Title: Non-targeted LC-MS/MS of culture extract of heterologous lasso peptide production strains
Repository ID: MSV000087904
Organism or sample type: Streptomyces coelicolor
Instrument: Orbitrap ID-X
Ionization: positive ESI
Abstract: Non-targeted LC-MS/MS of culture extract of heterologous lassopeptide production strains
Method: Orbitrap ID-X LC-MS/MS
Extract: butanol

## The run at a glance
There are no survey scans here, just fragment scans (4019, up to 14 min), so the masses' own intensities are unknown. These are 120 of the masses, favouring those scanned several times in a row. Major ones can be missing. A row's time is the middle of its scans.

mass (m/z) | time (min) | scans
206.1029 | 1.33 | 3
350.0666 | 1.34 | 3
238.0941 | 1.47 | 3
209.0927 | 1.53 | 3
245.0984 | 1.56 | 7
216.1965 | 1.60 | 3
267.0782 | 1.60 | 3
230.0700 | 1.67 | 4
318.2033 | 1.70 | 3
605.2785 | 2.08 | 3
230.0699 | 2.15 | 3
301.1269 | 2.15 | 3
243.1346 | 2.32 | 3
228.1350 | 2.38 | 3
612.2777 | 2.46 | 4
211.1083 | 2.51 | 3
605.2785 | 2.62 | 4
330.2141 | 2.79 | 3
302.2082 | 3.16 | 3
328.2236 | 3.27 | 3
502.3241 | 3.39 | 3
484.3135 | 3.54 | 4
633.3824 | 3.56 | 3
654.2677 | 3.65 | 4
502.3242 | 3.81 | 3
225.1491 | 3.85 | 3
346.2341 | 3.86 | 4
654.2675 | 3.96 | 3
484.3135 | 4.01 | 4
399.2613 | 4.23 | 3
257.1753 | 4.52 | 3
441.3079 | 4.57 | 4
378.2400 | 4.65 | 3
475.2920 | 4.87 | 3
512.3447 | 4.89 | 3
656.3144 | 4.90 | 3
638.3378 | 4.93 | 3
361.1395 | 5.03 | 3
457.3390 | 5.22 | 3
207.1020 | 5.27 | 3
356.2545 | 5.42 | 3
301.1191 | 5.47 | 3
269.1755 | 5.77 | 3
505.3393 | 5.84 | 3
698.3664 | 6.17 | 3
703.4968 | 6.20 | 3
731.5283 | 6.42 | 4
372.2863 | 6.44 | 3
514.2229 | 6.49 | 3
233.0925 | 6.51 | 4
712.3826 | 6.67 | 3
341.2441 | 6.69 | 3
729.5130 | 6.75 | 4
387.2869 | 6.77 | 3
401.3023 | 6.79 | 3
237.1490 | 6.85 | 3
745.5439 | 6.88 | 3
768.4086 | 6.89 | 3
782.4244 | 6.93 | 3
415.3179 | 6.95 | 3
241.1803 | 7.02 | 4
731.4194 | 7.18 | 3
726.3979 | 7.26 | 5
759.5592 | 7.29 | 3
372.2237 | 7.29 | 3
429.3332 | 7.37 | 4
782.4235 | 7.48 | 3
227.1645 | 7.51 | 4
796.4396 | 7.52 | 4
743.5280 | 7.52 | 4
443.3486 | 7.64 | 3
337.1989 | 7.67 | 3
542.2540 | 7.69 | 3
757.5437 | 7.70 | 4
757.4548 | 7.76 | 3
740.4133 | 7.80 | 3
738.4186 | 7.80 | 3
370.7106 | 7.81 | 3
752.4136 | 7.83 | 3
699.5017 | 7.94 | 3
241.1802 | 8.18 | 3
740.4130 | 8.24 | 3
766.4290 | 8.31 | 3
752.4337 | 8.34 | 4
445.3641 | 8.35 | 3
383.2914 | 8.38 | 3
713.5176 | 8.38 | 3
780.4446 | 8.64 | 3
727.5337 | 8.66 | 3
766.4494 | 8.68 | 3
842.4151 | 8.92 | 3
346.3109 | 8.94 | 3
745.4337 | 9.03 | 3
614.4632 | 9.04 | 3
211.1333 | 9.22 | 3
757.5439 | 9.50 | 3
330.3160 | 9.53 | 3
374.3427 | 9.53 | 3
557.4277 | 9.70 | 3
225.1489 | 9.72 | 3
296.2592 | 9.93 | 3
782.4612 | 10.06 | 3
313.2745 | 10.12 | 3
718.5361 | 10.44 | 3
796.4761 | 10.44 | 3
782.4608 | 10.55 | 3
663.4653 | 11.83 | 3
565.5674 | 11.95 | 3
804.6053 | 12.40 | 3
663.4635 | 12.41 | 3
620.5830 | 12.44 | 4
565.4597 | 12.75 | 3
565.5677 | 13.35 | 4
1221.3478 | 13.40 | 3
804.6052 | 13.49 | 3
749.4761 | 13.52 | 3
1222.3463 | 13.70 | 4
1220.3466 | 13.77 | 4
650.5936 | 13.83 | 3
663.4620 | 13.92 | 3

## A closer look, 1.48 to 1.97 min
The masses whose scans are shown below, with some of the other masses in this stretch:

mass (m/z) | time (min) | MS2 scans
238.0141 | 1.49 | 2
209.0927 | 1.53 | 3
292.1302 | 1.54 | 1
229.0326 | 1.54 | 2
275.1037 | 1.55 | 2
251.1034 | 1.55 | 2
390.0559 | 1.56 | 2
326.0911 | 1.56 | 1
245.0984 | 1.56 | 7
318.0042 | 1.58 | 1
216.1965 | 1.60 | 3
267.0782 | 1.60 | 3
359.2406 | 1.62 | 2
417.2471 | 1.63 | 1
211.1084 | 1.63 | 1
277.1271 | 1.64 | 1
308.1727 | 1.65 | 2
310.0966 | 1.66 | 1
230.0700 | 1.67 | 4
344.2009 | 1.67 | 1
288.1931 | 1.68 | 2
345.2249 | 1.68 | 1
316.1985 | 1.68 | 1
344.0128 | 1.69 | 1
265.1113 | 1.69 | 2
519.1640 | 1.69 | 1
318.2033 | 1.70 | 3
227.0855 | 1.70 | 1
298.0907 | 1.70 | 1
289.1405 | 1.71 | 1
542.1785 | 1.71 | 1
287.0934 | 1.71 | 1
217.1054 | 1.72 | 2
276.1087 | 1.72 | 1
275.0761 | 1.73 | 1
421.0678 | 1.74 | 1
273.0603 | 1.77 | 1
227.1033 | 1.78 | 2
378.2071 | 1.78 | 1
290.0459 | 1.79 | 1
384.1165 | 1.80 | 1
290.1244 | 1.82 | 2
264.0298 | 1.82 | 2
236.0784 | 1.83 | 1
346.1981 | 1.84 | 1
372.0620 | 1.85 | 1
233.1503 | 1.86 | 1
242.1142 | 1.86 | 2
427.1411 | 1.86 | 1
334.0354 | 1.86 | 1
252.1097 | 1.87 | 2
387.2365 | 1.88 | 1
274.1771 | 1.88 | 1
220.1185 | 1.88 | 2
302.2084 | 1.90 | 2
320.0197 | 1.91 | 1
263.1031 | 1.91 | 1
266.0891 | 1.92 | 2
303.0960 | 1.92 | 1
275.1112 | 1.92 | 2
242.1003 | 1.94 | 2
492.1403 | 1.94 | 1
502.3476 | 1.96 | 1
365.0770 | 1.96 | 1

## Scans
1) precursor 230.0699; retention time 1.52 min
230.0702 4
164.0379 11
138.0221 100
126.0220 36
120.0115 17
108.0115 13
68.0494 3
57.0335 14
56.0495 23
[M+H]+, C6H15NO6S, C(CNC(CO)(CO)CO)S(=O)(=O)O, TES [level 2].
Annotated peaks:
230.0702 C6H16NO6S+ (precursor)
164.0379 C5H10NO3S+
138.0221 C3H8NO3S+
126.0220 C2H8NO3S+
120.0115 C3H6NO2S+
108.0115 C2H6NO2S+
57.0335 C3H5O+
56.0495 C3H6N+

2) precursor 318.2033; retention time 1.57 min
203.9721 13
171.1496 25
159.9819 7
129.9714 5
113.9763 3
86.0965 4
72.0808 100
Ion C14H28N3O5+, likely [M+H]+ of C14H27N3O5; structure open. (p = 0.95). Likely class: Polypeptides.
Chance of each structure for C14H27N3O5 [M+H]+:
Val-Val-Thr, CC(C)C(N)C(=O)NC(C(=O)NC(C(=O)O)C(C)O)C(C)C 20%
other 80%
Annotated peaks:
171.1496 C9H19N2O+
86.0965 C5H12N+
72.0808 C4H10N+

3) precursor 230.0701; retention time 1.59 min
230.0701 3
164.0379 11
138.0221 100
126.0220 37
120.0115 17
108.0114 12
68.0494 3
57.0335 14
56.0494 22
Level 2: TES | C6H15NO6S | [M+H]+ | O=S(=O)(O)CCNC(CO)(CO)CO. (Organic acids and derivatives / Organic sulfonic acids and derivatives).
Annotated peaks:
230.0701 C6H16NO6S+ (precursor)
164.0379 C5H10NO3S+
138.0221 C3H8NO3S+
126.0220 C2H8NO3S+
120.0115 C3H6NO2S+
108.0114 C2H6NO2S+
57.0335 C3H5O+
56.0494 C3H6N+

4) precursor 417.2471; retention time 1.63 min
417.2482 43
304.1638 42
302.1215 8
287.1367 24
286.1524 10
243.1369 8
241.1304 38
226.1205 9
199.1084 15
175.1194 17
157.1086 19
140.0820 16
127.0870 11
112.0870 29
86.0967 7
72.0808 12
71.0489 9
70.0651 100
[M+H]+ of C17H32N6O6; a weak lead is Arg-Glu-Ile, CCC(C)C(NC(=O)C(CCC(=O)O)NC(=O)C(N)CCCN=C(N)N)C(=O)O or something close to it. (p = 0.52). Likely class: Polypeptides.
Chance of each structure for C17H32N6O6 [M+H]+:
Arg-Glu-Ile, CCC(C)C(NC(=O)C(CCC(=O)O)NC(=O)C(N)CCCN=C(N)N)C(=O)O 17%
Arg-Glu-Leu, CC(C)CC(NC(=O)C(CCC(=O)O)NC(=O)C(N)CCCN=C(N)N)C(=O)O 11%
other 72%
Annotated peaks:
417.2482 C17H33N6O6+ (precursor)
241.1304 C10H17N4O3+
199.1084 C9H15N2O3+
175.1194 C6H15N4O2+
157.1086 C6H13N4O+
140.0820 C6H10N3O+
127.0870 C6H11N2O+
112.0870 C5H10N3+
86.0967 C5H12N+
72.0808 C4H10N+
71.0489 C4H7O+
70.0651 C4H8N+

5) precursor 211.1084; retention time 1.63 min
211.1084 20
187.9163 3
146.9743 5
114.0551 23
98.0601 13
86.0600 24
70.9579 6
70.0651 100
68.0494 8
[M+H]+ of C10H14N2O3; a weak lead is Cyclic-Pro-hyp, O=C1C2CC(O)CN2C(=O)C2CCCN12 or something close to it. (p = 0.58). Likely class: Carboxylic acids and derivatives.
Annotated peaks:
211.1084 C10H15N2O3+ (precursor)
114.0551 C5H8NO2+
98.0601 C5H8NO+
86.0600 C4H8NO+
70.0651 C4H8N+
68.0494 C4H6N+

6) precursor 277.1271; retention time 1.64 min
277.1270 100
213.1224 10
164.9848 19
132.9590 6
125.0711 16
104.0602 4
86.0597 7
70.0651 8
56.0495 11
Low-mass fragments fit 125.0711 C6H9N2O+, 86.0597 C4H8NO+, 70.0651 C4H8N+, 56.0495 C3H6N+.

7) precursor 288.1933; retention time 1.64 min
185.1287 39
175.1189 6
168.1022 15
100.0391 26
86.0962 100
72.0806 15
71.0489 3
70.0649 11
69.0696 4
Ion C13H26N3O4+, likely [M+H]+ of C13H25N3O4; structure open. (p = 0.91).
Annotated peaks:
185.1287 C9H17N2O2+
168.1022 C9H14NO2+
100.0391 C4H6NO2+
86.0962 C5H12N+
72.0806 C4H10N+
70.0649 C4H8N+
69.0696 C5H9+

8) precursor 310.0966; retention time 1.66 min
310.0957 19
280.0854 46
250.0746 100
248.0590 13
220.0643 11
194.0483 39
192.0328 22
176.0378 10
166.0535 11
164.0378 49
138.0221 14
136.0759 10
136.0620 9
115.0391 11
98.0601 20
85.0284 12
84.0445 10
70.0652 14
Formula candidates: C11H20NO7S+ 0.73. The first would be C11H19NO7S as [M+H]+. Under C11H20NO7S+: assigned ions: 280.0854 C10H18NO6S+, 250.0746 C9H16NO5S+, 248.0590 C9H14NO5S+, 220.0643 C8H14NO4S+, 194.0483 C6H12NO4S+, 192.0328 C6H10NO4S+, 176.0378 C6H10NO3S+, 166.0535 C5H12NO3S+, 164.0378 C5H10NO3S+, 138.0221 C3H8NO3S+, 136.0759 C8H10NO+, 115.0391 C5H7O3+, 98.0601 C5H8NO+, 85.0284 C4H5O2+, 84.0445 C4H6NO+, 70.0652 C4H8N+. Precursor loses CH2O to 280.0854, C2H4O2 to 250.0746, C6H10O4 to 164.0378.

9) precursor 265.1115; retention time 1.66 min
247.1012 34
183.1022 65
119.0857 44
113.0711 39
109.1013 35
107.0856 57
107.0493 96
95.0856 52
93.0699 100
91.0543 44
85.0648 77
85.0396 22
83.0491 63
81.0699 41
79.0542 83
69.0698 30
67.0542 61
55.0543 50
Ion C11H21O5S+, likely [M+H]+ of C11H20O5S; structure open. (p = 0.81).
Annotated peaks:
183.1022 C10H15O3+
119.0857 C9H11+
109.1013 C8H13+
107.0856 C8H11+
107.0493 C7H7O+
95.0856 C7H11+
93.0699 C7H9+
91.0543 C7H7+
85.0648 C5H9O+
83.0491 C5H7O+
81.0699 C6H9+
79.0542 C6H7+
69.0698 C5H9+
67.0542 C5H7+
55.0543 C4H7+

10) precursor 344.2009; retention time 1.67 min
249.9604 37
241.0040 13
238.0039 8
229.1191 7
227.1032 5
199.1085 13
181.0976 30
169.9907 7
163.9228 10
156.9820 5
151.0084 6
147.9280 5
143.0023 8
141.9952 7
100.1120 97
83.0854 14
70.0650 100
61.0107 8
Low-mass fragments fit 100.1120 C6H14N+, 83.0854 C6H11+, 70.0650 C4H8N+.

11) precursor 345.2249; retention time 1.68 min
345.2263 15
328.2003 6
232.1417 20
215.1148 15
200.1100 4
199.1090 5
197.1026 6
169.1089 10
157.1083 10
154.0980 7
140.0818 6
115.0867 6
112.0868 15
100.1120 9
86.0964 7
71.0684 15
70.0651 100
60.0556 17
Ion C14H29N6O4+, likely [M+H]+ of C14H28N6O4; structure open. (p = 0.97).
Annotated peaks:
345.2263 C14H29N6O4+ (precursor)
215.1148 C8H15N4O3+
197.1026 C8H13N4O2+
169.1089 C7H13N4O+
157.1083 C6H13N4O+
154.0980 C7H12N3O+
140.0818 C6H10N3O+
115.0867 C5H11N2O+
112.0868 C5H10N3+
100.1120 C6H14N+
86.0964 C5H12N+
70.0651 C4H8N+

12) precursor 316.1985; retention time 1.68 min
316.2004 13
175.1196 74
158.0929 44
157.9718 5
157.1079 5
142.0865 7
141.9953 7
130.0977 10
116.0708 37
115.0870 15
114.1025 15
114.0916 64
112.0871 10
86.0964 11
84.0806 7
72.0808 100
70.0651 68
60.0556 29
Ion C13H26N5O4+, likely [M+H]+ of C13H25N5O4; structure open. (p = 0.98). Likely class: Carboxylic acids and derivatives.
Annotated peaks:
316.2004 C13H26N5O4+ (precursor)
175.1196 C6H15N4O2+
158.0929 C6H12N3O2+
157.1079 C6H13N4O+
142.0865 C7H12NO2+
130.0977 C5H12N3O+
116.0708 C5H10NO2+
115.0870 C5H11N2O+
114.1025 C5H12N3+
114.0916 C6H12NO+
112.0871 C5H10N3+
86.0964 C5H12N+
84.0806 C5H10N+
72.0808 C4H10N+
70.0651 C4H8N+

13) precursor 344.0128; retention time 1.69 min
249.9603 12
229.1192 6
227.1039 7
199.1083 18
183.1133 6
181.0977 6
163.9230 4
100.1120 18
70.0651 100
Low-mass fragments fit 100.1120 C6H14N+, 70.0651 C4H8N+.

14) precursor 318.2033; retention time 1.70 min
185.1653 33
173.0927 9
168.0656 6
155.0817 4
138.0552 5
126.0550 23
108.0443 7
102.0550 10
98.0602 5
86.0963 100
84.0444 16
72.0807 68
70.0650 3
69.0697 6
Ion C14H28N3O5+, likely [M+H]+ of C14H27N3O5; structure open. (p = 0.95). Likely class: Polypeptides.
Chance of each structure for C14H27N3O5 [M+H]+:
Val-Ile-Ser, CCC(C)C(NC(=O)C(N)C(C)C)C(=O)NC(CO)C(=O)O 13%
Val-Leu-Ser, CC(C)CC(NC(=O)C(N)C(C)C)C(=O)NC(CO)C(=O)O 6%
Ile-Val-Ser, CCC(C)C(N)C(=O)NC(C(=O)NC(CO)C(=O)O)C(C)C 6%
Leu-Val-Ser, CC(C)CC(N)C(=O)NC(C(=O)NC(CO)C(=O)O)C(C)C 3%
other 72%
Annotated peaks:
185.1653 C10H21N2O+
173.0927 C7H13N2O3+
168.0656 C8H10NO3+
138.0552 C7H8NO2+
126.0550 C6H8NO2+
108.0443 C6H6NO+
102.0550 C4H8NO2+
98.0602 C5H8NO+
86.0963 C5H12N+
84.0444 C4H6NO+
72.0807 C4H10N+
69.0697 C5H9+

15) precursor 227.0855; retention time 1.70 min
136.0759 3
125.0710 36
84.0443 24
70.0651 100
Tentative composition C10H15N2O2S+. (p = 0.64).
Annotated peaks:
125.0710 C6H9N2O+
84.0443 C4H6NO+
70.0651 C4H8N+

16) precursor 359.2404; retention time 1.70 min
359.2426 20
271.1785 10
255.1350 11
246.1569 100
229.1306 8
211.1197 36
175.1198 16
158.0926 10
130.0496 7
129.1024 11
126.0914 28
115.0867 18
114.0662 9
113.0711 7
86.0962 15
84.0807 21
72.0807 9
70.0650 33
Tentative composition C15H31N6O4+. (p = 0.85).
Annotated peaks:
359.2426 C15H31N6O4+ (precursor)
255.1350 C12H19N2O4+
246.1569 C9H20N5O3+
211.1197 C9H15N4O2+
175.1198 C6H15N4O2+
158.0926 C6H12N3O2+
130.0496 C5H8NO3+
129.1024 C6H13N2O+
126.0914 C7H12NO+
115.0867 C5H11N2O+
114.0662 C4H8N3O+
113.0711 C5H9N2O+
86.0962 C5H12N+
84.0807 C5H10N+
72.0807 C4H10N+
70.0650 C4H8N+

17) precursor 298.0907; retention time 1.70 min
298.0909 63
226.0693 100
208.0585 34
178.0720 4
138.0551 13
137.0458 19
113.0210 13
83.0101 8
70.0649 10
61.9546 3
Ion C11H17NNaO7+, likely [M+Na]+ of C11H17NO7; structure open. (p = 0.98).
Chance of each structure for C11H17NO7 [M+Na]+:
CC(O)=NC1C2OCC(O2)C(O)C1OC(C)C(=O)O 48%
CC(=O)NC1C2COC(O2)C(O)C1OC(C)C(=O)O 5%
other 47%
Annotated peaks:
298.0909 C11H17NNaO7+ (precursor)
226.0693 C8H13NNaO5+
208.0585 C8H11NNaO4+
178.0720 C6H12NO5+
138.0551 C7H8NO2+
113.0210 C3H6NaO3+
83.0101 C2H4NaO2+
70.0649 C4H8N+

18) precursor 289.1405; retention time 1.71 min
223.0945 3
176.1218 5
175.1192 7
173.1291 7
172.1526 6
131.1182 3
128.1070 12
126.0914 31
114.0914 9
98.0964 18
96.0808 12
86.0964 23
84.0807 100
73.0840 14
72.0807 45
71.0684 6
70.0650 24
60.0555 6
Formula candidates: C12H21N2O6+ 0.14. Low-mass fragments fit 128.1070 C7H14NO+, 126.0914 C7H12NO+, 114.0914 C6H12NO+, 98.0964 C6H12N+, 96.0808 C6H10N+, 86.0964 C5H12N+, 84.0807 C5H10N+, 72.0807 C4H10N+, 70.0650 C4H8N+.

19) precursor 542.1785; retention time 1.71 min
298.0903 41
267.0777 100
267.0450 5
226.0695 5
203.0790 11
Formula candidates: C29H29NNaO8+ 0.24.

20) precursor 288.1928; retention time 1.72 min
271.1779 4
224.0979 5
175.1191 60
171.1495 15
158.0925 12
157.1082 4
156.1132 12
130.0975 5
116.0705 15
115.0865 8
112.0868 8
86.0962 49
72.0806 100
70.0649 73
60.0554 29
Ion C13H26N3O4+, likely [M+H]+ of C13H25N3O4; structure open. (p = 0.95).
Annotated peaks:
171.1495 C9H19N2O+
158.0925 C6H12N3O2+
156.1132 C7H14N3O+
130.0975 C5H12N3O+
116.0705 C5H10NO2+
115.0865 C5H11N2O+
112.0868 C5H10N3+
86.0962 C5H12N+
72.0806 C4H10N+
70.0649 C4H8N+

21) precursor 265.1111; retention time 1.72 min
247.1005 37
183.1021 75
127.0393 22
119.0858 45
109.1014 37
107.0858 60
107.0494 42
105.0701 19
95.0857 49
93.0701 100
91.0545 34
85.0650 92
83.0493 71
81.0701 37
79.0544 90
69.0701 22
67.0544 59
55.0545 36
Ion C11H21O5S+, likely [M+H]+ of C11H20O5S; structure open. (p = 0.82).
Annotated peaks:
247.1005 C11H19O4S+
183.1021 C10H15O3+
127.0393 C6H7O3+
119.0858 C9H11+
109.1014 C8H13+
107.0858 C8H11+
107.0494 C7H7O+
105.0701 C8H9+
95.0857 C7H11+
93.0701 C7H9+
91.0545 C7H7+
85.0650 C5H9O+
83.0493 C5H7O+
81.0701 C6H9+
79.0544 C6H7+
69.0701 C5H9+
67.0544 C5H7+
55.0545 C4H7+

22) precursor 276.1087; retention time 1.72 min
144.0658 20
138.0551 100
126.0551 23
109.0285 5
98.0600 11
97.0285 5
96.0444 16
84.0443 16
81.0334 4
Comes out with scan 17, and the two masses fit one molecule, C11H17NO7, as [M+Na]+ there and [M+H]+ here. So this ion is probably C11H18NO7+.
Annotated peaks:
144.0658 C6H10NO3+
138.0551 C7H8NO2+
126.0551 C6H8NO2+
109.0285 C6H5O2+
98.0600 C5H8NO+
97.0285 C5H5O2+
96.0444 C5H6NO+
84.0443 C4H6NO+

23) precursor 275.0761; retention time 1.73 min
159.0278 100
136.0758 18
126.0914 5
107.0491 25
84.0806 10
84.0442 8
[M+Na]+ of C10H12N4O4; best candidate, uncertain: Deoxyinosine, O=c1[nH]cnc2c1ncn2C1CC(O)C(CO)O1. (p = 0.53).
Chance of each structure for C10H12N4O4 [M+Na]+:
Deoxyinosine, O=c1[nH]cnc2c1ncn2C1CC(O)C(CO)O1 53%
other 47%
Annotated peaks:
159.0278 C5H4N4NaO+
136.0758 C8H10NO+
126.0914 C7H12NO+
107.0491 C7H7O+
84.0806 C5H10N+
84.0442 C4H6NO+

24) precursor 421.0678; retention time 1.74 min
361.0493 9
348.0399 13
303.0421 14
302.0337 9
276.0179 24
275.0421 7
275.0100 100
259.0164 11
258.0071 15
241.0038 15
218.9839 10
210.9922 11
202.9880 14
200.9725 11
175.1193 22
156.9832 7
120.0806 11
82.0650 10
Formula candidates: C13H19N4O8P2+ 0.37. Precursor loses C6H10O4 to 275.0100, C6H12O6 to 241.0038. Low-mass fragments fit 120.0806 C8H10N+, 82.0650 C5H8N+.

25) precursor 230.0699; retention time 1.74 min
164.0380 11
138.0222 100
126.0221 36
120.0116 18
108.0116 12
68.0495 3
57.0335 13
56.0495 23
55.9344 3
C6H15NO6S, seen as [M+H]+. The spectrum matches TES, O=S(=O)(O)CCNC(CO)(CO)CO (MSI level 2). Class: Organic sulfonic acids and derivatives.
Annotated peaks:
164.0380 C5H10NO3S+
138.0222 C3H8NO3S+
126.0221 C2H8NO3S+
120.0116 C3H6NO2S+
108.0116 C2H6NO2S+
57.0335 C3H5O+
56.0495 C3H6N+

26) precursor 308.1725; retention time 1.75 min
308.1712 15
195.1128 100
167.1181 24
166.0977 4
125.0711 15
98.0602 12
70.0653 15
Ion C14H22N5O3+, likely [M+H]+ of C14H21N5O3; structure open. (p = 0.76).
Annotated peaks:
308.1712 C14H22N5O3+ (precursor)
195.1128 C10H15N2O2+
167.1181 C9H15N2O+
166.0977 C8H12N3O+
125.0711 C6H9N2O+
98.0602 C5H8NO+
70.0653 C4H8N+

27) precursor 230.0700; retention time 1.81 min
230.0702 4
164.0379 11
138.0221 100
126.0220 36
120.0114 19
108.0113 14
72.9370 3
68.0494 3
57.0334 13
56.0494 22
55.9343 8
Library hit: TES; C6H15NO6S; [M+H]+; O=S(=O)(O)CCNC(CO)(CO)CO. (Organic acids and derivatives / Organic sulfonic acids and derivatives).
Annotated peaks:
230.0702 C6H16NO6S+ (precursor)
164.0379 C5H10NO3S+
138.0221 C3H8NO3S+
126.0220 C2H8NO3S+
120.0114 C3H6NO2S+
108.0113 C2H6NO2S+
57.0334 C3H5O+
56.0494 C3H6N+

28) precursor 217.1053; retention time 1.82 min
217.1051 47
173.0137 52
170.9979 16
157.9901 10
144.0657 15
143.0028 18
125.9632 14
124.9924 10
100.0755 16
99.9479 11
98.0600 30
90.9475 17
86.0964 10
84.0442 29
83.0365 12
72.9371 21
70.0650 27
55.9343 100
Low-mass fragments fit 144.0657 C6H10NO3+, 100.0755 C5H10NO+, 98.0600 C5H8NO+, 86.0964 C5H12N+, 84.0442 C4H6NO+, 70.0650 C4H8N+.

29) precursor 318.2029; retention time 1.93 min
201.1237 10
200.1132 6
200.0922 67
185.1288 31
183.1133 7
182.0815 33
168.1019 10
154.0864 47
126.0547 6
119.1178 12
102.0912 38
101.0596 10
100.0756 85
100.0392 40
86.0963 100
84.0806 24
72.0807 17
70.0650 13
Tentative composition C14H28N3O5+. (p = 0.83).
Annotated peaks:
201.1237 C9H17N2O3+
200.0922 C9H14NO4+
185.1288 C9H17N2O2+
183.1133 C9H15N2O2+
168.1019 C9H14NO2+
154.0864 C8H12NO2+
126.0547 C6H8NO2+
119.1178 C5H15N2O+
102.0912 C5H12NO+
101.0596 C5H9O2+
100.0756 C5H10NO+
100.0392 C4H6NO2+
86.0963 C5H12N+
84.0806 C5H10N+
72.0807 C4H10N+
70.0650 C4H8N+

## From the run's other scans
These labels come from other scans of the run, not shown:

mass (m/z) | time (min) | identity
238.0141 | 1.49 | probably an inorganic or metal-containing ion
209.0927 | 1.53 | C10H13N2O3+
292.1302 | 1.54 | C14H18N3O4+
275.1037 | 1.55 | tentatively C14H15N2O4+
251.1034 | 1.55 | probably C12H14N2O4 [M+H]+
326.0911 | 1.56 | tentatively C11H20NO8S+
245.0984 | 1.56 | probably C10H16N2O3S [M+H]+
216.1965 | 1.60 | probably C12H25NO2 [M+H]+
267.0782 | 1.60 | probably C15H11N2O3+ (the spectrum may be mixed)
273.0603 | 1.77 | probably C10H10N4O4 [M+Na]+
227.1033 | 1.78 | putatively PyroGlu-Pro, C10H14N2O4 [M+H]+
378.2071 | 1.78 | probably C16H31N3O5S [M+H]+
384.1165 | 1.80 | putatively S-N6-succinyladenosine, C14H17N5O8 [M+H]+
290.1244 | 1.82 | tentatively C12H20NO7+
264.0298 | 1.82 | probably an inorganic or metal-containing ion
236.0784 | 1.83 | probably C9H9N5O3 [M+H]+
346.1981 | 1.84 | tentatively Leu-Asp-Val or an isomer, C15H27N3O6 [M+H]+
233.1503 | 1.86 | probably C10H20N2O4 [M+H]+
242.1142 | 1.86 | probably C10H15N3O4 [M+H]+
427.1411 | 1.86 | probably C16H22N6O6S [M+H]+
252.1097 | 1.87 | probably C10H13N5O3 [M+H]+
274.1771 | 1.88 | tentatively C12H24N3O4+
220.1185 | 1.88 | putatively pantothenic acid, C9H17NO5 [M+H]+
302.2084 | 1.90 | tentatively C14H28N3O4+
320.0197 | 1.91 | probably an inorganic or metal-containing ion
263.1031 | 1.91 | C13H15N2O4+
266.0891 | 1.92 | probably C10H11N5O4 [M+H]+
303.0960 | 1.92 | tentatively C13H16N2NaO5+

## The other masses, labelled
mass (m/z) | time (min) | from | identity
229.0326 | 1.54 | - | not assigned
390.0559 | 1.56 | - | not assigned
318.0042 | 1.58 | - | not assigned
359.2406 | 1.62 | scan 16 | tentatively C15H31N6O4+
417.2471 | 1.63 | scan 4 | tentatively Arg-Glu-Ile or an isomer, C17H32N6O6 [M+H]+
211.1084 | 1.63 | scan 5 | tentatively Cyclic-Pro-hyp or an isomer, C10H14N2O3 [M+H]+
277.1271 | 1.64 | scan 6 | not assigned
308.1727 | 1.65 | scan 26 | probably C14H21N5O3 [M+H]+
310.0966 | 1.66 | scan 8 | not assigned
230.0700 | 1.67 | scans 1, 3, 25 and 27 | putatively TES, C6H15NO6S [M+H]+, usually a lab contaminant
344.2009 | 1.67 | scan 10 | not assigned
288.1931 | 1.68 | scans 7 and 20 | probably C13H25N3O4 [M+H]+
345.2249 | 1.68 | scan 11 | probably C14H28N6O4 [M+H]+
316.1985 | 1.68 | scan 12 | probably C13H25N5O4 [M+H]+
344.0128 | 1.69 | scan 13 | not assigned
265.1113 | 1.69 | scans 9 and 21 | probably C11H20O5S [M+H]+
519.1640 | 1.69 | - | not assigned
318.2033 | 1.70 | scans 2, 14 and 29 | probably C14H27N3O5 [M+H]+
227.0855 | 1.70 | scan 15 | tentatively C10H15N2O2S+
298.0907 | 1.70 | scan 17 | probably C11H17NO7 [M+Na]+
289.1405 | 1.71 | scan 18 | not assigned
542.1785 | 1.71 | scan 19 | not assigned
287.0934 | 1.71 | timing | probably [M+Na]+ of the molecule that gives 265.1113 (C11H20O5S)
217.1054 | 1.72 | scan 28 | not assigned
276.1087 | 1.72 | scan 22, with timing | probably [M+H]+ of the molecule that gives 298.0907 (C11H17NO7)
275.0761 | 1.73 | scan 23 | tentatively Deoxyinosine, C10H12N4O4 [M+Na]+
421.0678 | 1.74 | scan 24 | not assigned
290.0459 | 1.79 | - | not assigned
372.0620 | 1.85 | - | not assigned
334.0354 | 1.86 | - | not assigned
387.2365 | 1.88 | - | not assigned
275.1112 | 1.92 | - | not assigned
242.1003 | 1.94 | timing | probably [M+Na]+ of the molecule that gives 220.1185 (putatively pantothenic acid)
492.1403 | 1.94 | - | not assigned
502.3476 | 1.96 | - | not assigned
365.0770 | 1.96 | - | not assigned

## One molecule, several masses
- At 1.69 min, 2 masses probably come from one molecule, C11H20O5S: 265.1113 [M+H]+ and 287.0934 [M+Na]+.
- At 1.70 min, 2 masses probably come from one molecule, C11H17NO7: 298.0907 [M+Na]+ and 276.1087 [M+H]+.
- At 1.88 min, 2 masses probably come from one molecule, putatively pantothenic acid (C9H17NO5): 220.1185 [M+H]+ and 242.1003 [M+Na]+.